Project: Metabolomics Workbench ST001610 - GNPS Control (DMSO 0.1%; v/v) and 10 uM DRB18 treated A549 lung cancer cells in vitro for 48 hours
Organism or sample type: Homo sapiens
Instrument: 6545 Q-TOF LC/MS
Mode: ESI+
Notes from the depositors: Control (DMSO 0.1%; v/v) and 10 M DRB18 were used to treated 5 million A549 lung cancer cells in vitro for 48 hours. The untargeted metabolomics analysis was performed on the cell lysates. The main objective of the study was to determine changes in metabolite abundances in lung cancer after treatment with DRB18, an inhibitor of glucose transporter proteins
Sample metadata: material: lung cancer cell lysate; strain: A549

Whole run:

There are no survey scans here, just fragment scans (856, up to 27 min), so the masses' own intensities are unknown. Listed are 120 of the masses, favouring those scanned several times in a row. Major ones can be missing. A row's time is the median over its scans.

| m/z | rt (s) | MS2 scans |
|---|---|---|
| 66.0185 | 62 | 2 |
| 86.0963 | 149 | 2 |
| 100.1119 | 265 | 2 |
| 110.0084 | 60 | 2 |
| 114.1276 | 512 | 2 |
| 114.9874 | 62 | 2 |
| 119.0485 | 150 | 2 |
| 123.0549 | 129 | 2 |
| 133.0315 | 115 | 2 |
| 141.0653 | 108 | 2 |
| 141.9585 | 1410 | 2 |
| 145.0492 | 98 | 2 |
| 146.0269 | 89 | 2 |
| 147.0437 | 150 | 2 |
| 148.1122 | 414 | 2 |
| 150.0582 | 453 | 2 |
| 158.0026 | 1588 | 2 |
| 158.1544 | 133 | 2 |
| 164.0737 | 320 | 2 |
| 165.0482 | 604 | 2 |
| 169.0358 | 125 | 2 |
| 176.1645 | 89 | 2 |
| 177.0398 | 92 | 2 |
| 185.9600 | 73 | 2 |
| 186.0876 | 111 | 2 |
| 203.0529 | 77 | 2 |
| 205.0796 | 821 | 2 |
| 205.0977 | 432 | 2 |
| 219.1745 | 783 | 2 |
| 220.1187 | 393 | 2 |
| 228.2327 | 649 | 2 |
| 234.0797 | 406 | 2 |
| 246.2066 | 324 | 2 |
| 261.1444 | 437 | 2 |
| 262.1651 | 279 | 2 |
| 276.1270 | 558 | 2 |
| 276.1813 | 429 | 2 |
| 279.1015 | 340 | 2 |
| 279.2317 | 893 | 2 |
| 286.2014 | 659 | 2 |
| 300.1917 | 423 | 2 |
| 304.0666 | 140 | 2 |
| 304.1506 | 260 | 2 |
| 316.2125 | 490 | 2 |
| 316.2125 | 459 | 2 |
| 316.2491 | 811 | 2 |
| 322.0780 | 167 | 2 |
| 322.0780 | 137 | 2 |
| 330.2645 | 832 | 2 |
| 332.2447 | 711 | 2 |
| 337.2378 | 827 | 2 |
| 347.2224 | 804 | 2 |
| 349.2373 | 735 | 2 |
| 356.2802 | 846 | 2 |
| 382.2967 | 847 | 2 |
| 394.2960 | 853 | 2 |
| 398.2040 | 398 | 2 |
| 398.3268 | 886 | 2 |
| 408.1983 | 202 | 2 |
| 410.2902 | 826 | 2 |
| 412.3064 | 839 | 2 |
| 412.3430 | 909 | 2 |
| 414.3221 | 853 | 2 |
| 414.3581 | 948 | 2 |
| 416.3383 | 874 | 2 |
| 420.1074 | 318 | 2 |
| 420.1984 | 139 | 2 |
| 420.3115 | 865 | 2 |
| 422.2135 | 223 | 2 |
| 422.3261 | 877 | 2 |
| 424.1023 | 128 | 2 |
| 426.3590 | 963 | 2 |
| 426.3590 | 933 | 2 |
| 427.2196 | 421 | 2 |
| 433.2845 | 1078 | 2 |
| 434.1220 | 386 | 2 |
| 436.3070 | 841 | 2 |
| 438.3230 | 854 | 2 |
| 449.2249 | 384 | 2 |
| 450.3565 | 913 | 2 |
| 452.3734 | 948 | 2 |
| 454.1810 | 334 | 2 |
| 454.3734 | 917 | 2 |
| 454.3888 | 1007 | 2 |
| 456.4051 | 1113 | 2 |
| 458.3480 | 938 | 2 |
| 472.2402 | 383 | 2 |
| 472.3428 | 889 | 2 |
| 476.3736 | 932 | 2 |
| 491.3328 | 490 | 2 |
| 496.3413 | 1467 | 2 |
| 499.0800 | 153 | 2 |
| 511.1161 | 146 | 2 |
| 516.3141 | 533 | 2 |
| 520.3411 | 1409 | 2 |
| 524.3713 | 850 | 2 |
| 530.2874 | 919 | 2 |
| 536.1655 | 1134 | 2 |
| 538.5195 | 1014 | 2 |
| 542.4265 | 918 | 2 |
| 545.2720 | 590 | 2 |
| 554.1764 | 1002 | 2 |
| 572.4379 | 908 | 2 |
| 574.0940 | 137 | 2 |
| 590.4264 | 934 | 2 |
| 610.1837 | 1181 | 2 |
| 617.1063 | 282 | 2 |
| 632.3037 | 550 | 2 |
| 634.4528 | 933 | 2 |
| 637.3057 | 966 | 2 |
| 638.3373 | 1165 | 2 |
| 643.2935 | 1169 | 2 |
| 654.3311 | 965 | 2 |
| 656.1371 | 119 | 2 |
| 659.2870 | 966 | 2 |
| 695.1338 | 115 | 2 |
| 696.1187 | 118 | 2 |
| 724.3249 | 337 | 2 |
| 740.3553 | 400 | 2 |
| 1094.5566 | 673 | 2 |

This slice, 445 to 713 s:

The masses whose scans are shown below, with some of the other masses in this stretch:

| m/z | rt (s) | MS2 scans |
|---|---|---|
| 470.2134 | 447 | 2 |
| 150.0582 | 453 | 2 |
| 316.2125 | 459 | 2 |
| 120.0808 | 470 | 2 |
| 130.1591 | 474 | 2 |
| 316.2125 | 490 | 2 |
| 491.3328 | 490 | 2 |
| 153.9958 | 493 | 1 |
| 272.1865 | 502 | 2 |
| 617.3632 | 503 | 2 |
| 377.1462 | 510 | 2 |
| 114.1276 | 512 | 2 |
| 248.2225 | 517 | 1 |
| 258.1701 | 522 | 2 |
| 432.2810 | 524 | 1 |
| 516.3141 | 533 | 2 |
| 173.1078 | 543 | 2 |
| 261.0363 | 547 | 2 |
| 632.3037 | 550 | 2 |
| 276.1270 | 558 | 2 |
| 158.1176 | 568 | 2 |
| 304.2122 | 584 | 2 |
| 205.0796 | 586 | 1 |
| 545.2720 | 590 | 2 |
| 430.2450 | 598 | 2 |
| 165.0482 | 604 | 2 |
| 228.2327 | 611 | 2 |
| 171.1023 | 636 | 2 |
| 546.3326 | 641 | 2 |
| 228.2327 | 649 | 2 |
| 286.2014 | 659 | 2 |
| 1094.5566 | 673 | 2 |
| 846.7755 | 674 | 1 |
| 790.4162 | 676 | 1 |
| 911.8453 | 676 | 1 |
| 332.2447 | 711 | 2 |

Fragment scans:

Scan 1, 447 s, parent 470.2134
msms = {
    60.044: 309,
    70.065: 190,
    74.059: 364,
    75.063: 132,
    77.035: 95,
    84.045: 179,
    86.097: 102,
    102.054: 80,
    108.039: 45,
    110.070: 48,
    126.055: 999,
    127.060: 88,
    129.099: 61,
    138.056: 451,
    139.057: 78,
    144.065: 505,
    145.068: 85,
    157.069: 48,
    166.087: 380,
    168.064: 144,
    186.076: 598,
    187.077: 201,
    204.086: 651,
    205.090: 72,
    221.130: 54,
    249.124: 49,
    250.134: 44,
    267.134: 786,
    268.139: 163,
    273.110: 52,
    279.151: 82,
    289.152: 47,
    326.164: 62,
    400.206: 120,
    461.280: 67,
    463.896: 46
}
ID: C21H32N3O9+; most likely C21H31N3O9 as [M+H]+. No structure assigned. Likely class: Carboxylic acids and derivatives.
Fragment ions:
- 60.044: C2H6NO+
- 70.065: C4H8N+
- 74.059: C3H8NO+
- 86.097: C5H12N+
- 126.055: C6H8NO2+
- 138.056: C7H8NO2+
- 144.065: C6H10NO3+
- 166.087: C9H12NO2+
- 168.064: C8H10NO3+
- 186.076: C8H12NO4+
- 204.086: C8H14NO5+
- 249.124: C13H17N2O3+
- 250.134: C16H16N3+
- 267.134: C13H19N2O4+
- 400.206: C18H30N3O7+
Candidates for C21H31N3O9 [M+H]+, with the chance of each:
- CC(=O)NC1C(OC(C)C(N)C(=O)NC(Cc2ccccc2)C(=O)O)OC(CO)C(O)C1O (in silico) (22%)
- none of these (78%)

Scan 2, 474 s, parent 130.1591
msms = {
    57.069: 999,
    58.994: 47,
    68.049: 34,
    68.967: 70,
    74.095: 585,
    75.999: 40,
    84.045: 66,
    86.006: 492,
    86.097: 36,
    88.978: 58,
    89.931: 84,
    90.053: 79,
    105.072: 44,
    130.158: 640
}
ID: Ion formula C8H20N+; adduct and structure open. Likely class: Organonitrogen compounds.
Fragment ions:
- 57.069: C4H9+
- 74.095: C4H12N+
- 130.158: C8H20N+ precursor

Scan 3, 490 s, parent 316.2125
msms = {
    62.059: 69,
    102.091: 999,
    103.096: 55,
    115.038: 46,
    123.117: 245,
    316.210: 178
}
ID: C16H30NO5+; most likely C16H29NO5 as [M+H]+. No structure assigned. Likely class: Fatty Acyls.
Fragment ions:
- 62.059: C2H8NO+
- 102.091: C5H12NO+
- 115.038: C5H7O3+
- 123.117: C9H15+
- 316.210: C16H30NO5+ precursor
Candidates for C16H29NO5 [M+H]+, with the chance of each:
- COC(=O)CCC(=O)OCCN1C(C)(C)CC(O)CC1(C)C (11%)
- CC1(C)CC(OC(=O)CCCC(=O)O)CC(C)(C)N1CCO (in silico) (3%)
- COC(=O)CCC(=O)OC1CC(C)(C)N(CCO)C(C)(C)C1 (in silico) (3%)
- none of these (83%)

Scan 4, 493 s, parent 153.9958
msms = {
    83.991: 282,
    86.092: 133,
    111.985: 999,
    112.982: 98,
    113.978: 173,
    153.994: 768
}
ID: Best ion formula, uncertain: C6H4NO2S+.
Fragment ions:
- 83.991: C3H2NS+
- 111.985: C4H2NOS+
- 113.978: C4H2O2S+•
- 153.994: C6H4NO2S+ precursor

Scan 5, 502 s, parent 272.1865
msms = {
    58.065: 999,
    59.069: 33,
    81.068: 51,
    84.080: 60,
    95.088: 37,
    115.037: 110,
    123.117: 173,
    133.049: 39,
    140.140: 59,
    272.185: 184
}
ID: C14H26NO4+; most likely C14H25NO4 as [M+H]+. No structure assigned. Likely class: Fatty Acyls.
Fragment ions:
- 58.065: C3H8N+
- 84.080: C5H10N+
- 123.117: C9H15+
- 272.185: C14H26NO4+ precursor
Candidates for C14H25NO4 [M+H]+, with the chance of each:
- COC(=O)CCC(=O)OC1CC(C)(C)NC(C)(C)C1 (25%)
- CC1(C)CC(OC(=O)CCCC(=O)O)CC(C)(C)N1 (23%)
- CC(CC(=O)OC1CC(C)(C)NC(C)(C)C1)C(=O)O (4%)
- none of these (48%)

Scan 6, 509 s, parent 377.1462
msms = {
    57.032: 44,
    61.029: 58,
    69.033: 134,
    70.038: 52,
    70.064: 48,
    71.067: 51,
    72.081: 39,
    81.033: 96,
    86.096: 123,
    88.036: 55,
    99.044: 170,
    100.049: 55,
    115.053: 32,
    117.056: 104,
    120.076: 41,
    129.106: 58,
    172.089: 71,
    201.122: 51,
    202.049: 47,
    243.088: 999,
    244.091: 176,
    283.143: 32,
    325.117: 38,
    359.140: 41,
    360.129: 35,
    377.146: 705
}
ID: [M+H]+ of C17H20N4O6. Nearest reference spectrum Riboflavin, Cc1cc2nc3c(=O)[nH]c(=O)nc-3n(CC(O)C(O)C(O)CO)c2cc1C; the fit is partial, so an isomer is as likely.
Fragment ions:
- 61.029: C2H5O2+
- 69.033: C4H5O+
- 81.033: C5H5O+
- 99.044: C5H7O2+
- 243.088: C12H11N4O2+
- 377.146: C17H21N4O6+ precursor

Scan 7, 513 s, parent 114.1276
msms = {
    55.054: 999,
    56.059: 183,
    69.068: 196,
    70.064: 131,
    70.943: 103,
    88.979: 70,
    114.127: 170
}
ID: Ion formula C7H16N+; adduct and structure open. Possibly formed in the source.
Fragment ions:
- 55.054: C4H7+
- 70.064: C4H8N+
- 114.127: C7H16N+ precursor

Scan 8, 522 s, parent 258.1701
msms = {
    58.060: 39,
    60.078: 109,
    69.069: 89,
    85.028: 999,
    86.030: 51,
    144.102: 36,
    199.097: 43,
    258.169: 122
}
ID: [M+H]+ of CAR 6:1, C13H23NO4 (rule-based lipid annotation).
Fragment ions:
- 69.069: C5H9+
- 85.028: C4H5O2+
- 199.097: C10H15O4+
- 258.169: C13H24NO4+ precursor

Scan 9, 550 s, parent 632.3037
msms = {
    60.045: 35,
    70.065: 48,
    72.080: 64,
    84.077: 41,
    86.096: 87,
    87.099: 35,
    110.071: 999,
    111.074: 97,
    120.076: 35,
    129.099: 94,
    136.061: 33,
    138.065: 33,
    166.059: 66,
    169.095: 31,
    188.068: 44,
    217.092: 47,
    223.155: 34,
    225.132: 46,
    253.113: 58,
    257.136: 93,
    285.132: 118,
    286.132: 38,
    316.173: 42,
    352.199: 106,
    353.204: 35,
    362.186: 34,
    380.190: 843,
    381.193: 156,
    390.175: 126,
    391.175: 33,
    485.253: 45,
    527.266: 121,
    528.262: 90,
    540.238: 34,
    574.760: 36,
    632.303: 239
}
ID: C29H42N7O9+; most likely C29H41N7O9 as [M+H]+. No structure assigned.
Fragment ions:
- 70.065: C4H8N+
- 72.080: C4H10N+
- 86.096: C5H12N+
- 110.071: C5H8N3+
- 188.068: C7H6N7+
- 217.092: C7H13N4O4+
- 225.132: C9H21O6+
- 253.113: C7H17N4O6+
- 257.136: C9H17N6O3+
- 285.132: C14H21O6+
- 527.266: C22H37N7O8+•
- 632.303: C29H42N7O9+ precursor

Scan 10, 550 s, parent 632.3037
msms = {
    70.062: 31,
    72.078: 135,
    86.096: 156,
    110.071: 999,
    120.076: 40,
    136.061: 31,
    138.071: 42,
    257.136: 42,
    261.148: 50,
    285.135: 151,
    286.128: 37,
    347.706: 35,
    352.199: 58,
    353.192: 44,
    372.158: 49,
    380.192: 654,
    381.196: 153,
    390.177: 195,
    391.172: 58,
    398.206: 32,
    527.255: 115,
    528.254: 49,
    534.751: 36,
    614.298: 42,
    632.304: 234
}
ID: C29H42N7O9+; most likely C29H41N7O9 as [M+H]+. No structure assigned.
Fragment ions:
- 86.096: C5H12N+
- 110.071: C5H8N3+
- 257.136: C9H17N6O3+
- 261.148: C16H21O3+
- 527.255: C23H37N5O9+•
- 528.254: C25H34N7O6+
- 632.304: C29H42N7O9+ precursor

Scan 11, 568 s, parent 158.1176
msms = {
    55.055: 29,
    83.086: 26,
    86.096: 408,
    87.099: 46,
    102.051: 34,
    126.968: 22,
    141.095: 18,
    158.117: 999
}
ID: Ion formula C8H16NO2+; adduct and structure open.
Fragment ions:
- 55.055: C4H7+
- 83.086: C6H11+
- 86.096: C5H12N+
- 158.117: C8H16NO2+ precursor

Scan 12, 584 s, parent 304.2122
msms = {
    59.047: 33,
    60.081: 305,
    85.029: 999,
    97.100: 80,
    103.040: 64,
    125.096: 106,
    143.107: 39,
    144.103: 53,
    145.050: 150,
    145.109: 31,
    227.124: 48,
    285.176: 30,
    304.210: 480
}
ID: Lipid: CAR 8:0;O (C15H29NO5, [M+H]+).
Fragment ions:
- 60.081: C3H10N+
- 85.029: C4H5O2+
- 125.096: C8H13O+
- 145.050: C6H9O4+
- 304.210: C15H30NO5+ precursor

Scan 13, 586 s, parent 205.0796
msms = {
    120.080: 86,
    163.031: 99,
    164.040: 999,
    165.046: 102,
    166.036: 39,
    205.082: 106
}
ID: C11H13N2S+; most likely C11H12N2S as [M+H]+. No structure assigned.
Fragment ions:
- 120.080: C8H10N+
- 163.031: C8H7N2S+
- 164.040: C8H8N2S+•

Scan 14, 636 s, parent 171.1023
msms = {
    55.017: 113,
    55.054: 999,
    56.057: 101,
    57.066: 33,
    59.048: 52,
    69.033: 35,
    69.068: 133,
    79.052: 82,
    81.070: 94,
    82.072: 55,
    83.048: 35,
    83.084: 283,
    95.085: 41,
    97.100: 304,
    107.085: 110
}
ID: Ion formula C9H15O3+; adduct and structure open.
Fragment ions:
- 55.017: C3H3O+
- 55.054: C4H7+
- 59.048: C3H7O+
- 81.070: C6H9+
- 95.085: C7H11+
- 97.100: C7H13+
- 107.085: C8H11+

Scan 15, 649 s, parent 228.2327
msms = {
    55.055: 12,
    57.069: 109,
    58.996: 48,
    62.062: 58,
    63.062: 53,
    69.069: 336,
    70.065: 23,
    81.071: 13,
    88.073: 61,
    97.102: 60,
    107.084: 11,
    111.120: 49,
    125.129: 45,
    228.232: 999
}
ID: Ion formula C14H30NO+; adduct and structure open.
Fragment ions:
- 57.069: C4H9+
- 69.069: C5H9+
- 70.065: C4H8N+
- 97.102: C7H13+
- 228.232: C14H30NO+ precursor

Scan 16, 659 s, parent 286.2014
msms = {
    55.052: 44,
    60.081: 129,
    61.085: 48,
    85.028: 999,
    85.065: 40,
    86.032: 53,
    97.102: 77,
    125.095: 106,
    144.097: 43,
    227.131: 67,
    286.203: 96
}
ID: Ion formula C15H28NO4+; adduct and structure open. Likely class: Fatty Acyls.
Fragment ions:
- 60.081: C3H10N+
- 85.028: C4H5O2+
- 125.095: C8H13O+
- 286.203: C15H28NO4+ precursor

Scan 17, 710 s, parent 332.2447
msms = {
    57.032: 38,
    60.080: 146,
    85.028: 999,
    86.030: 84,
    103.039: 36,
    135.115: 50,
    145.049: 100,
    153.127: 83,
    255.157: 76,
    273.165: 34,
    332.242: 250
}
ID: CAR 10:0;O, C17H33NO5, [M+H]+; acylcarnitine by its class-specific fragments.
Fragment ions:
- 60.080: C3H10N+
- 85.028: C4H5O2+
- 145.049: C6H9O4+
- 153.127: C10H17O+
- 332.242: C17H34NO5+ precursor

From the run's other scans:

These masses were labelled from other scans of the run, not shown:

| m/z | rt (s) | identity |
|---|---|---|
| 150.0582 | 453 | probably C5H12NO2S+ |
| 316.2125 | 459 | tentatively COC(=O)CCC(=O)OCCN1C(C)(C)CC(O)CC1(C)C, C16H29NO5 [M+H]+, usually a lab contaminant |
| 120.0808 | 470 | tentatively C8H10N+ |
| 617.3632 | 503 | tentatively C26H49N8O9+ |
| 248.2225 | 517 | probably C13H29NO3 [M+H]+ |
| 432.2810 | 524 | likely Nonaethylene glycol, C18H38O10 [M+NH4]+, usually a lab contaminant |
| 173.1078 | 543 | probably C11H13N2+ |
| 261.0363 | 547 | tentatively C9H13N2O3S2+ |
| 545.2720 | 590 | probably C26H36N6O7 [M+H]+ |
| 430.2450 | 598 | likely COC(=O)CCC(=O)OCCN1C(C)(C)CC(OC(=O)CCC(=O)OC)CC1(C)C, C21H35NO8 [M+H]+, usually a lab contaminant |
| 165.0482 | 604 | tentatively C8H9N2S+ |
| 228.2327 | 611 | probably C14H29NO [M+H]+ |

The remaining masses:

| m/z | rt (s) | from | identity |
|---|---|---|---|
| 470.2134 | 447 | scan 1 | probably C21H31N3O9 [M+H]+ |
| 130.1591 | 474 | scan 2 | C8H20N+ |
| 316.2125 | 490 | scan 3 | probably C16H29NO5 [M+H]+ |
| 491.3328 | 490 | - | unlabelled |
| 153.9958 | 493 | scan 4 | tentatively C6H4NO2S+ |
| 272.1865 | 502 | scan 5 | probably C14H25NO4 [M+H]+ |
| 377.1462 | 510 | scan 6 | tentatively Riboflavin or an isomer, C17H20N4O6 [M+H]+ |
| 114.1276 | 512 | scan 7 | probably C7H16N+ |
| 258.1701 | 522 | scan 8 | CAR 6:1, C13H23NO4 [M+H]+ |
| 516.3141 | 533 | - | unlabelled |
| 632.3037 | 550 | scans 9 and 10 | probably C29H41N7O9 [M+H]+ |
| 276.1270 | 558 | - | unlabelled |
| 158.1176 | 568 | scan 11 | C8H16NO2+ |
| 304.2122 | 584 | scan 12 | CAR 8:0;O, C15H29NO5 [M+H]+ |
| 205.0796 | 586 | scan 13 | probably C11H12N2S [M+H]+ |
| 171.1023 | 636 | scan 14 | C9H15O3+ |
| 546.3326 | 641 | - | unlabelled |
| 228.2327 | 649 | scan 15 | C14H30NO+ |
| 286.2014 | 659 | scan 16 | C15H28NO4+ |
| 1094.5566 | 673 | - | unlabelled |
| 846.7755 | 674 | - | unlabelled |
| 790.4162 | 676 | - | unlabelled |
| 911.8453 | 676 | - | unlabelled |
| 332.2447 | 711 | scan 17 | CAR 10:0;O, C17H33NO5 [M+H]+ |